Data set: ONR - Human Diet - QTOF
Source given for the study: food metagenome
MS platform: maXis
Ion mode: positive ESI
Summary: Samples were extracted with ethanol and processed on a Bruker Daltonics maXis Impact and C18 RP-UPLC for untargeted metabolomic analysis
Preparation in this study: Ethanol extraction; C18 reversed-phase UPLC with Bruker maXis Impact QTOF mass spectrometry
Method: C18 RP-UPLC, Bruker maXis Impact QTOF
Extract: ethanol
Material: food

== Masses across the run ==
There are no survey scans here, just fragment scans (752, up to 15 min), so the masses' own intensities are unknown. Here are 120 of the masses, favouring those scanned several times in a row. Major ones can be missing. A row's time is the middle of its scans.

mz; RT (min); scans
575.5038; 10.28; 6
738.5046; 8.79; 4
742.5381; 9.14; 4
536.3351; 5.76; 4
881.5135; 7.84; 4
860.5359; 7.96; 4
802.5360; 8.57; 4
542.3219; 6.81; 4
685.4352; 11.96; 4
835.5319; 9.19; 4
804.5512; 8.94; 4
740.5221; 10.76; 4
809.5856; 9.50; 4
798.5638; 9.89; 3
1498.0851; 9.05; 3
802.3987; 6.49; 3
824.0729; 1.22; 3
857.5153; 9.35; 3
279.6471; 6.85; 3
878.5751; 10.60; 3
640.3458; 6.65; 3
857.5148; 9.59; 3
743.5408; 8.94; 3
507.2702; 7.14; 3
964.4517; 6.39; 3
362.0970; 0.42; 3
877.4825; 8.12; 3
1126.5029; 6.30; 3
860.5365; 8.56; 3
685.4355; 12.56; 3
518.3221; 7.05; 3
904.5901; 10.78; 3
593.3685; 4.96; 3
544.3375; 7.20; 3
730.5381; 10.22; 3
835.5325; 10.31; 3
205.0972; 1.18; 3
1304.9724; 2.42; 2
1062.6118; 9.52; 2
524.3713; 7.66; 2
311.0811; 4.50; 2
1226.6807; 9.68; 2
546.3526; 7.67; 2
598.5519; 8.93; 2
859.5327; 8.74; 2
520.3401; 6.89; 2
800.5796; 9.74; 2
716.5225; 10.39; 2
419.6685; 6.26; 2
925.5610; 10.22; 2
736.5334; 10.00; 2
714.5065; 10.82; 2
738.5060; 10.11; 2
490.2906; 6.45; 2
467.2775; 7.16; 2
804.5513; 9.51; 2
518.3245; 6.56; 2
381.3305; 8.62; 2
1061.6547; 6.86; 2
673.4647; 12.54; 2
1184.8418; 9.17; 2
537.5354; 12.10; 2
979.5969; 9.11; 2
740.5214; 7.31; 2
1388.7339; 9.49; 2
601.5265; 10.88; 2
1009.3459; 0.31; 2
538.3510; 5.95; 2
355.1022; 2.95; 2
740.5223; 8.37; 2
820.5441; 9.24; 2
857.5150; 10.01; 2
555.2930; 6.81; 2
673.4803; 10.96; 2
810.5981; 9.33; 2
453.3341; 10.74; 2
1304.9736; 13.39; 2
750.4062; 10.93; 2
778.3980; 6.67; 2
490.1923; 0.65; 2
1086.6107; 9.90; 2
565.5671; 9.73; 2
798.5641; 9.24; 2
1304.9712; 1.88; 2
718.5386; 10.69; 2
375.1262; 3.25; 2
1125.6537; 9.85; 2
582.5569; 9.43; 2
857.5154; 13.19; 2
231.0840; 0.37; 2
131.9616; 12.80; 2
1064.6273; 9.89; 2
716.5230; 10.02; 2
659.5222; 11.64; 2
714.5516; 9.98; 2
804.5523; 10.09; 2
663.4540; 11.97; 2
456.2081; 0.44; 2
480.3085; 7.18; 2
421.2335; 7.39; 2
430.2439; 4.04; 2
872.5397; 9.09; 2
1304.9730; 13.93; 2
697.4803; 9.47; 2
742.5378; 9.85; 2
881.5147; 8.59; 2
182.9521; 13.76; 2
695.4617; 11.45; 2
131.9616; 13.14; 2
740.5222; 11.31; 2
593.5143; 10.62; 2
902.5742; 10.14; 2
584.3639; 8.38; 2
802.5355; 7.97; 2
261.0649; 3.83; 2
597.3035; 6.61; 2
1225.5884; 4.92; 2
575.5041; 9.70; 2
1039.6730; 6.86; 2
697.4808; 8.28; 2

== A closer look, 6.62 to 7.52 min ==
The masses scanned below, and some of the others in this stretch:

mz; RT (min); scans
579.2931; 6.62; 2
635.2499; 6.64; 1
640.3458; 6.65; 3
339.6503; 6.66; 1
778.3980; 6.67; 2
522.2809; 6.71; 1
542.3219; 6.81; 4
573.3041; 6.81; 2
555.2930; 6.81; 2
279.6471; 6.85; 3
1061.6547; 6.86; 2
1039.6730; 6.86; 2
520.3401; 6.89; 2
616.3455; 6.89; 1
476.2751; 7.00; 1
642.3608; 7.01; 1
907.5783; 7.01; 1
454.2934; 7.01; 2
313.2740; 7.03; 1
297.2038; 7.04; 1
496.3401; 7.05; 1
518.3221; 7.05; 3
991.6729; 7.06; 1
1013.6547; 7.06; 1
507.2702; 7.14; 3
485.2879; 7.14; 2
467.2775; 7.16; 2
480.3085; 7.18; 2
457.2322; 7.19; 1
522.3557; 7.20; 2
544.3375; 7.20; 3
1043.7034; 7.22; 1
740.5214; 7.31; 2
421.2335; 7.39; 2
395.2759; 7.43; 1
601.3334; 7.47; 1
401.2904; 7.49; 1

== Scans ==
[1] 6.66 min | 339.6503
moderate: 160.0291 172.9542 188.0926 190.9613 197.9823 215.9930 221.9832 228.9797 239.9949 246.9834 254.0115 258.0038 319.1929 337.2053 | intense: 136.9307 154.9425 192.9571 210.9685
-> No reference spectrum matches. No formula scored well.

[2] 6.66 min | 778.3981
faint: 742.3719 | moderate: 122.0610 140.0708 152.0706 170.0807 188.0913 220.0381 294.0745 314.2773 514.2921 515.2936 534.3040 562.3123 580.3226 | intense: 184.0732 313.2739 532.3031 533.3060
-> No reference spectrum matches. No formula scored well. Fragments with one fitting formula: 152.0706 C8H10NO2+, 140.0708 C7H10NO2+.

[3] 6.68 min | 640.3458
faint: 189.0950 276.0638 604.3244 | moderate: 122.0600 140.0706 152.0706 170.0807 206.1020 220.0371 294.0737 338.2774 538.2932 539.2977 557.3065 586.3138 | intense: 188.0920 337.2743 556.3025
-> C29H55NO12P+; most likely C29H54NO12P as [M+H]+. No structure assigned.
Candidates for C29H54NO12P [M+H]+, with the chance of each:
CCCCCC=CCC=CCCCCCCCC(=O)OCC(O)COP(=O)(O)OCCNCC1(O)OCC(O)C(O)C1O 0.44
CCCCCC=CCC=CCCCCCCCC(=O)OC(CO)COP(=O)(O)OCCNCC1(O)OCC(O)C(O)C1O 0.27
Hexosyl LPE 18:2, CCCCCC=CCC=CCCCCCCCC(=O)OC(CO)COP(=O)(O)OCCNC1OC(CO)C(O)C(O)C1O 0.06
something else 0.23
Peak assignments:
586.3138 C29H49NO9P+ (3 H2O lost)
556.3025 C28H47NO8P+
538.2932 C28H45NO7P+
337.2743 C21H37O3+
294.0737 C10H17NO7P+
220.0371 C7H11NO5P+
206.1020 C8H16NO5+
188.0920 C8H14NO4+
170.0807 C8H12NO3+
152.0706 C8H10NO2+
140.0706 C7H10NO2+
122.0600 C7H8NO+

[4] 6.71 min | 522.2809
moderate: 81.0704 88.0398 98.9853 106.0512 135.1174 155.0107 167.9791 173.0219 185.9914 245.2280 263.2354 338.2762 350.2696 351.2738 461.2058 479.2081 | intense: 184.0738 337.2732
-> Tentatively the lipid LPS 18:2 (C24H44NO9P, [M+H]+).
Peak assignments:
350.2696 C21H36NO3+ (C3H9O6P lost)
337.2732 C21H37O3+ (C3H8NO6P lost)
184.0738 C5H15NO4P+
173.0219 C3H10O6P+
155.0107 C3H8O5P+
135.1174 C10H15+
88.0398 C3H6NO2+
81.0704 C6H9+

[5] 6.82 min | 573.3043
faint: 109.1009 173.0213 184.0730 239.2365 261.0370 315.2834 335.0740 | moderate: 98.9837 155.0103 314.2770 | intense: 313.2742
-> Probably LPI 16:0, C25H49O12P, as [M+H]+.
Peak assignments:
313.2742 C19H37O3+
155.0103 C3H8O5P+
98.9837 H4O4P+

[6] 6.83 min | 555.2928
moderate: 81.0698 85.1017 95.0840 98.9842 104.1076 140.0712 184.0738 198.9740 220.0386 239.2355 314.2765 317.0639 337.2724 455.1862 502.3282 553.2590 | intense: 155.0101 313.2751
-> Tentatively the lipid LPI 16:0 (C25H49O12P, [M+H-H2O]+).
Peak assignments:
317.0639 C9H18O10P+
155.0101 C3H8O5P+
98.9842 H4O4P+
85.1017 C6H13+
81.0698 C6H9+

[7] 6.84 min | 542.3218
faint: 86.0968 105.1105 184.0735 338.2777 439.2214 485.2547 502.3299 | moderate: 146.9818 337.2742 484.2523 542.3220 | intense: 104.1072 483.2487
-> C26H50NNaO7P+; most likely C26H50NO7P as [M+Na]+. No structure assigned.
Peak assignments:
542.3220 C26H50NNaO7P+ (precursor)
483.2487 C23H41NaO7P+ (C3H9N lost)
337.2742 C21H37O3+
146.9818 C2H5NaO4P+
104.1072 C5H14NO+
86.0968 C5H12N+

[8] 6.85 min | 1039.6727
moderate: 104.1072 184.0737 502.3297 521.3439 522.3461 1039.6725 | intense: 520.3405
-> Comes out with scan 7, and together they fit one molecule, C26H50NO7P, as [M+Na]+ there and [2M+H]+ here. So this ion is probably C52H101N2O14P2+.

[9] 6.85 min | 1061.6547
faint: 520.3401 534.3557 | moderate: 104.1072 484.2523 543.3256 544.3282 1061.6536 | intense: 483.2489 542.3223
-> Comes out with scan 7, and the two masses fit one molecule, C26H50NO7P, as [M+Na]+ there and [2M+Na]+ here. That would make the ion C52H100N2NaO14P2+.

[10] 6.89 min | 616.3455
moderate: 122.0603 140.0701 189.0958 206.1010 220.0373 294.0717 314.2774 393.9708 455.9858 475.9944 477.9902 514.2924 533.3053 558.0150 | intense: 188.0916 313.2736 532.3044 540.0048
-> C27H55NO12P+; most likely C27H54NO12P as [M+H]+. No structure assigned. This scan alone may not settle the call.
Candidates for C27H54NO12P [M+H]+, with the chance of each:
CCCCCCCCCCCCCCCC(=O)OCC(O)COP(=O)(O)OCCNCC1(O)OCC(O)C(O)C1O 0.26
CCCCCCCCCCCCCCCC(=O)OC(CO)COP(=O)(O)OCCNCC1(O)OCC(O)C(O)C1O 0.17
something else 0.57
Peak assignments:
532.3044 C26H47NO8P+
514.2924 C26H45NO7P+
313.2736 C19H37O3+
220.0373 C7H11NO5P+
188.0916 C8H14NO4+
140.0701 C7H10NO2+
122.0603 C7H8NO+

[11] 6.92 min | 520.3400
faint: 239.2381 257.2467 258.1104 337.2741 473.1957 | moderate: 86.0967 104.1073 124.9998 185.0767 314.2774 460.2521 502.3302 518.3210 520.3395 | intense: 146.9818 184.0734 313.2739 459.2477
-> Tentatively the lipid LPC 18:2 (C26H50NO7P, [M+H]+).
Peak assignments:
520.3395 C26H51NO7P+ (precursor)
502.3302 C26H49NO6P+ (H2O lost)
313.2739 C19H37O3+
184.0734 C5H15NO4P+
124.9998 C2H6O4P+
104.1073 C5H14NO+
86.0967 C5H12N+

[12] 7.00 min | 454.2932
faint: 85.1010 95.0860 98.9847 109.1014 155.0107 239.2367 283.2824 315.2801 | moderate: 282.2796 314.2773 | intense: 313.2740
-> LPE 16:0, C21H44NO7P, [M+H]+; lysophosphatidylethanolamine by its class-specific fragments. The spectrum gives chain length, not branching or attachment site.
Peak assignments:
313.2740 C19H37O3+ (C2H8NO4P lost)
282.2796 C18H36NO+ (C3H9O6P lost)
155.0107 C3H8O5P+

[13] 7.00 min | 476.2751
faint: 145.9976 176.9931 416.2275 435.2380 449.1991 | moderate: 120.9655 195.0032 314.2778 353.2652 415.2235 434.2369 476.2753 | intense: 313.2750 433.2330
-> Elutes with scan 12, and together they fit one molecule, C21H44NO7P, as [M+H]+ there and [M+Na]+ here. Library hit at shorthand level: LPE 16:0 | C21H44NO7P | [M+Na]+.
Peak assignments:
476.2753 C21H44NNaO7P+ (precursor)
433.2330 C19H39NaO7P+ (C2H5N lost)
415.2235 C19H37NaO6P+ (C2H7NO lost)
353.2652 C19H38NaO4+ (C2H6NO3P lost)
195.0032 C3H9NaO6P+
176.9931 C3H7NaO5P+
145.9976 C2H6NNaO3P+

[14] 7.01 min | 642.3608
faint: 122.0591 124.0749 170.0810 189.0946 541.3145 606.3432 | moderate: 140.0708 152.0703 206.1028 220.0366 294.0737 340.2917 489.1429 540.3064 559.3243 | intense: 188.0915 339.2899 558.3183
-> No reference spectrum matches. No formula scored well. Fragments with one fitting formula: 152.0703 C8H10NO2+, 140.0708 C7H10NO2+.

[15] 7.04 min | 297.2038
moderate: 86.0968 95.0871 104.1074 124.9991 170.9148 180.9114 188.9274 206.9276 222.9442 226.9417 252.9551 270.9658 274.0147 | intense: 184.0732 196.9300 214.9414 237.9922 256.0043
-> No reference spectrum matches. No formula scored well. Fragments with one fitting formula: 104.1074 C5H14NO+, 86.0968 C5H12N+. Commonly read as 104.1074 (choline), though other structures fit.

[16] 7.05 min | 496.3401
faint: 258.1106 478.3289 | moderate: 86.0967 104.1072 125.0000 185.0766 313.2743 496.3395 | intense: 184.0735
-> [M+H]+ of LPC 16:0, C24H50NO7P (rule-based lipid annotation).
Peak assignments:
496.3395 C24H51NO7P+ (precursor)
478.3289 C24H49NO6P+ (H2O lost)
313.2743 C19H37O3+ (C5H14NO4P lost)
184.0735 C5H15NO4P+
125.0000 C2H6O4P+
104.1072 C5H14NO+
86.0967 C5H12N+

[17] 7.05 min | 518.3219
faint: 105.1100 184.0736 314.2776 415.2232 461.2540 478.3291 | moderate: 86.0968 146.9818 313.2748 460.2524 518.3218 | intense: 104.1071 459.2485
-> Elutes with scan 16, and together they fit one molecule, C24H50NO7P, as [M+H]+ there and [M+Na]+ here. Tentative: LPC 16:0 (C24H50NO7P, [M+Na]+).
Peak assignments:
518.3218 C24H50NNaO7P+ (precursor)
459.2485 C21H41NaO7P+ (C3H9N lost)
415.2232 C19H37NaO6P+ (C5H13NO lost)
313.2748 C19H37O3+
146.9818 C2H5NaO4P+
104.1071 C5H14NO+
86.0968 C5H12N+

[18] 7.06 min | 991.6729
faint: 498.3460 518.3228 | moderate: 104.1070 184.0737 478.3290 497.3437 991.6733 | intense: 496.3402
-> Appears at about the same time as scan 16, and the two masses fit one molecule, C24H50NO7P, as [M+H]+ there and [2M+H]+ here. The ion is then C48H101N2O14P2+.
Peak assignments:
991.6733 C48H101N2O14P2+ (precursor)
496.3402 C24H51NO7P+
478.3290 C24H49NO6P+
184.0737 C5H15NO4P+
104.1070 C5H14NO+

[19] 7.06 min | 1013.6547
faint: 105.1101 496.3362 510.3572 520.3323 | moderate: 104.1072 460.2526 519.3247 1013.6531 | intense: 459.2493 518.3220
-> Elutes with scan 16, and the two masses fit one molecule, C24H50NO7P, as [M+H]+ there and [2M+Na]+ here. The ion is then C48H100N2NaO14P2+.
Peak assignments:
1013.6531 C48H100N2NaO14P2+ (precursor)
518.3220 C24H50NNaO7P+
104.1072 C5H14NO+

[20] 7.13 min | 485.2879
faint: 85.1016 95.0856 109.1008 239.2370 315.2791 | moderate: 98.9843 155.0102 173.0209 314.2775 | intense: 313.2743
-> LPG 16:0, C22H45O9P, [M+H]+ (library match).
Peak assignments:
313.2743 C19H37O3+ (C3H9O6P lost)
239.2370 C16H31O+
173.0209 C3H10O6P+
155.0102 C3H8O5P+
109.1008 C8H13+

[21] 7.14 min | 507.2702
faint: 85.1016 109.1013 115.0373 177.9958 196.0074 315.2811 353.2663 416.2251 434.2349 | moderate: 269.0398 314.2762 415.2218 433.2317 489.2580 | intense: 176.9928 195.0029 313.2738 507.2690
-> Comes out with scan 20, and together they fit one molecule, C22H45O9P, as [M+H]+ there and [M+Na]+ here. [M+Na]+ of LPG 16:0, C22H45O9P.
Peak assignments:
507.2690 C22H45NaO9P+ (precursor)
489.2580 C22H43NaO8P+ (H2O lost)
433.2317 C19H39NaO7P+ (C3H6O2 lost)
415.2218 C19H37NaO6P+ (C3H8O3 lost)
353.2663 C19H38NaO4+ (C3H7O5P lost)
313.2738 C19H37O3+ (C3H8NaO6P lost)
269.0398 C6H15NaO8P+
195.0029 C3H9NaO6P+
176.9928 C3H7NaO5P+

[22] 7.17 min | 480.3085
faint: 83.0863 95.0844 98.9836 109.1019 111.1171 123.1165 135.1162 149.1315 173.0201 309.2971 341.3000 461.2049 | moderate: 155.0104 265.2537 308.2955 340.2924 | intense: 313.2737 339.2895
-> LPE 18:1, C23H46NO7P, [M+H]+; lysophosphatidylethanolamine by its class-specific fragments. Double-bond position and branching are not determined.
Peak assignments:
339.2895 C21H39O3+ (C2H8NO4P lost)
313.2737 C19H37O3+ (C4H10NO4P lost)
308.2955 C20H38NO+ (C3H9O6P lost)
265.2537 C18H33O+
155.0104 C3H8O5P+
109.1019 C8H13+
98.9836 H4O4P+

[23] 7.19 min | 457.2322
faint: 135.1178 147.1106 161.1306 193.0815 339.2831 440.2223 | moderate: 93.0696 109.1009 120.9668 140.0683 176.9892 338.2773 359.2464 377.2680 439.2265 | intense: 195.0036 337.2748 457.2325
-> Composition C21H39NaO7P+; not identified further.

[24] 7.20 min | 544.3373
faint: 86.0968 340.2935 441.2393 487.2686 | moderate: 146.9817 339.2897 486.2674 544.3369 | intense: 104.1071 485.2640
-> C26H52NO7P, [M+Na]+: LPC 18:1 or an isomer (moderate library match).
Peak assignments:
544.3369 C26H52NNaO7P+ (precursor)
485.2640 C23H43NaO7P+ (C3H9N lost)
441.2393 C21H39NaO6P+ (C5H13NO lost)
339.2897 C21H39O3+
146.9817 C2H5NaO4P+
104.1071 C5H14NO+
86.0968 C5H12N+

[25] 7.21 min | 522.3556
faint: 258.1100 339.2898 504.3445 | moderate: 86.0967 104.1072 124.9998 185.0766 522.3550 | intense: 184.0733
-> Appears at about the same time as scan 24, and the two masses fit one molecule, C26H52NO7P, as [M+Na]+ there and [M+H]+ here. Level 3: LPC 18:1 | C26H52NO7P | [M+H]+.
Peak assignments:
522.3550 C26H53NO7P+ (precursor)
504.3445 C26H51NO6P+ (H2O lost)
184.0733 C5H15NO4P+
124.9998 C2H6O4P+
104.1072 C5H14NO+
86.0967 C5H12N+

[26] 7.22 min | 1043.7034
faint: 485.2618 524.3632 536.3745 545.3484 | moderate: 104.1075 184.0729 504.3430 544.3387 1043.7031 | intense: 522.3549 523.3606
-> Appears at about the same time as scan 25, and the two masses fit one molecule, C26H52NO7P, as [M+H]+ there and [2M+H]+ here. That would make the ion C52H105N2O14P2+.

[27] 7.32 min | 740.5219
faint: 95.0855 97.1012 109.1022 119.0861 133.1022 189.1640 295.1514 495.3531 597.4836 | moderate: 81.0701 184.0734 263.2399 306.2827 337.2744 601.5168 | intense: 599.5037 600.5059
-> Composition C41H75NO8P+; not identified further.
Peak assignments:
599.5037 C39H67O4+ (C2H8NO4P lost)
337.2744 C21H37O3+
184.0734 C5H15NO4P+
109.1022 C8H13+
81.0701 C6H9+

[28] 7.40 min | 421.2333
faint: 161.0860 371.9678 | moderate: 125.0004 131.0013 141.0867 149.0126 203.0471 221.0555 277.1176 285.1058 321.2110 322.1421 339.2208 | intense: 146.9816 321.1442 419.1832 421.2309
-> Likely Tri(butoxyethyl)phosphate, CCCCOCCOP(=O)(OCCOCCCC)OCCOCCCC (C18H39O7P, [M+Na]+).
Candidates for C18H39O7P [M+Na]+, with the chance of each:
Tri(butoxyethyl)phosphate, CCCCOCCOP(=O)(OCCOCCCC)OCCOCCCC 0.89
something else 0.11
Peak assignments:
421.2309 C18H39NaO7P+ (precursor)
321.1442 C12H27NaO6P+ (C6H12O lost)
277.1176 C10H23NaO5P+ (C8H16O2 lost)
221.0555 C6H15NaO5P+
146.9816 C2H5NaO4P+

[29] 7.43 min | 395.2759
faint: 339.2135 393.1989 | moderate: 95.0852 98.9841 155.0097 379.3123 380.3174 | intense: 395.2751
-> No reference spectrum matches. No formula scored well. Precursor loses C4H8 to 339.2135. Fragments with one fitting formula: 95.0852 C7H11+.

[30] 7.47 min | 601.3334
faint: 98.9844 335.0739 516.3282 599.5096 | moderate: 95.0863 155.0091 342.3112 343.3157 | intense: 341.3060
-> Probably LPI 18:0, C27H53O12P, as [M+H]+.
Peak assignments:
341.3060 C21H41O3+
98.9844 H4O4P+
95.0863 C7H11+

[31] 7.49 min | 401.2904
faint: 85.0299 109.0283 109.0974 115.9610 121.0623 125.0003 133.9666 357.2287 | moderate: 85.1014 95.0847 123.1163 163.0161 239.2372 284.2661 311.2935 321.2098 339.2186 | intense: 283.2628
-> C22H41O6+; most likely C22H40O6 as [M+H]+. No structure assigned.
Candidates, with the chance of each:
4-(2-hexadecanoyloxyethoxy)-4-oxobutanoic acid, CCCCCCCCCCCCCCCC(=O)OCCOC(=O)CCC(=O)O as [M+H]+ 0.31
CCCCCCCCCCCCCCCC(=O)OCC1OC(O)C(O)C(O)C1O as [M+H-H2O]+ 0.03
something else 0.66
Peak assignments:
283.2628 C18H35O2+ (C4H6O4 lost)
239.2372 C16H31O+ (C6H10O5 lost)
123.1163 C9H15+
95.0847 C7H11+
85.1014 C6H13+

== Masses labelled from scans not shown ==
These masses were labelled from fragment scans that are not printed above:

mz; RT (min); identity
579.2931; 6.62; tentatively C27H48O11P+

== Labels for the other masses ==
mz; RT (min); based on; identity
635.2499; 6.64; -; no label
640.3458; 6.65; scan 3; probably C29H54NO12P [M+H]+
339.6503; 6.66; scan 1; no label
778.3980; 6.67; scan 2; no label
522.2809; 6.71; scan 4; tentatively LPS 18:2, C24H44NO9P [M+H]+
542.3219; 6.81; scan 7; probably C26H50NO7P [M+Na]+
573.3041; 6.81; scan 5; likely LPI 16:0, C25H49O12P [M+H]+
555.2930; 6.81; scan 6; tentatively LPI 16:0, C25H49O12P [M+H-H2O]+
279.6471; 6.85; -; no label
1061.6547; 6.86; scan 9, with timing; probably [2M+Na]+ of the molecule that gives 520.3401 (tentatively LPC 18:2)
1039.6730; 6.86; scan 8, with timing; probably [2M+H]+ of the molecule that gives 520.3401 (tentatively LPC 18:2)
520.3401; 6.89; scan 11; tentatively LPC 18:2, C26H50NO7P [M+H]+
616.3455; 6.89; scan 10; probably C27H54NO12P [M+H]+
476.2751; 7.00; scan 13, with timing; probably [M+Na]+ of the molecule that gives 454.2934 (LPE 16:0)
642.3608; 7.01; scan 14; no label
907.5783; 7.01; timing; probably [2M+H]+ of the molecule that gives 454.2934 (LPE 16:0)
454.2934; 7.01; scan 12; LPE 16:0, C21H44NO7P [M+H]+
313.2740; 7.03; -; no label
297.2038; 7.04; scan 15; no label
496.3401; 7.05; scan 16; LPC 16:0, C24H50NO7P [M+H]+
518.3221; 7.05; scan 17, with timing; probably [M+Na]+ of the molecule that gives 496.3401 (LPC 16:0)
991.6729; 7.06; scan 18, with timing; probably [2M+H]+ of the molecule that gives 496.3401 (LPC 16:0)
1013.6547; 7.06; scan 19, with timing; probably [2M+Na]+ of the molecule that gives 496.3401 (LPC 16:0)
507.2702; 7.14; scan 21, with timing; probably [M+Na]+ of the molecule that gives 485.2879 (putatively LPG 16:0)
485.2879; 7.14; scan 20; putatively LPG 16:0, C22H45O9P [M+H]+
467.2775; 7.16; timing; probably [M+H-H2O]+ of the molecule that gives 485.2879 (putatively LPG 16:0)
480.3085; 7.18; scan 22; LPE 18:1, C23H46NO7P [M+H]+
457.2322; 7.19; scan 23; probably C21H39NaO7P+
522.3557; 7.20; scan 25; LPC 18:1, C26H52NO7P [M+H]+
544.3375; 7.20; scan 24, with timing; probably [M+Na]+ of the molecule that gives 522.3557 (LPC 18:1)
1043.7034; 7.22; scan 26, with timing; probably [2M+H]+ of the molecule that gives 522.3557 (LPC 18:1)
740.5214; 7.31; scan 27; C41H75NO8P+
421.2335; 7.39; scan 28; likely Tri(butoxyethyl)phosphate, C18H39O7P [M+Na]+, usually a lab contaminant
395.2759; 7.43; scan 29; no label
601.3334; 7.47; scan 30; likely LPI 18:0, C27H53O12P [M+H]+
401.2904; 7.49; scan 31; probably C22H40O6 [M+H]+

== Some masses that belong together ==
- At 6.89 min, 3 masses probably come from one molecule, tentatively LPC 18:2 (C26H50NO7P): 520.3401 [M+H]+, 1039.6730 [2M+H]+ and 1061.6547 [2M+Na]+.
- At 7.01 min, 3 masses probably come from one molecule, LPE 16:0 (C21H44NO7P): 454.2934 [M+H]+, 476.2751 [M+Na]+ and 907.5783 [2M+H]+.
- At 7.05 min, 4 masses probably come from one molecule, LPC 16:0 (C24H50NO7P): 496.3401 [M+H]+, 518.3221 [M+Na]+, 991.6729 [2M+H]+ and 1013.6547 [2M+Na]+.
- At 7.14 min, 3 masses probably come from one molecule, putatively LPG 16:0 (C22H45O9P): 485.2879 [M+H]+, 507.2702 [M+Na]+ and 467.2775 [M+H-H2O]+.
- At 7.20 min, 3 masses probably come from one molecule, LPC 18:1 (C26H52NO7P): 522.3557 [M+H]+, 544.3375 [M+Na]+ and 1043.7034 [2M+H]+.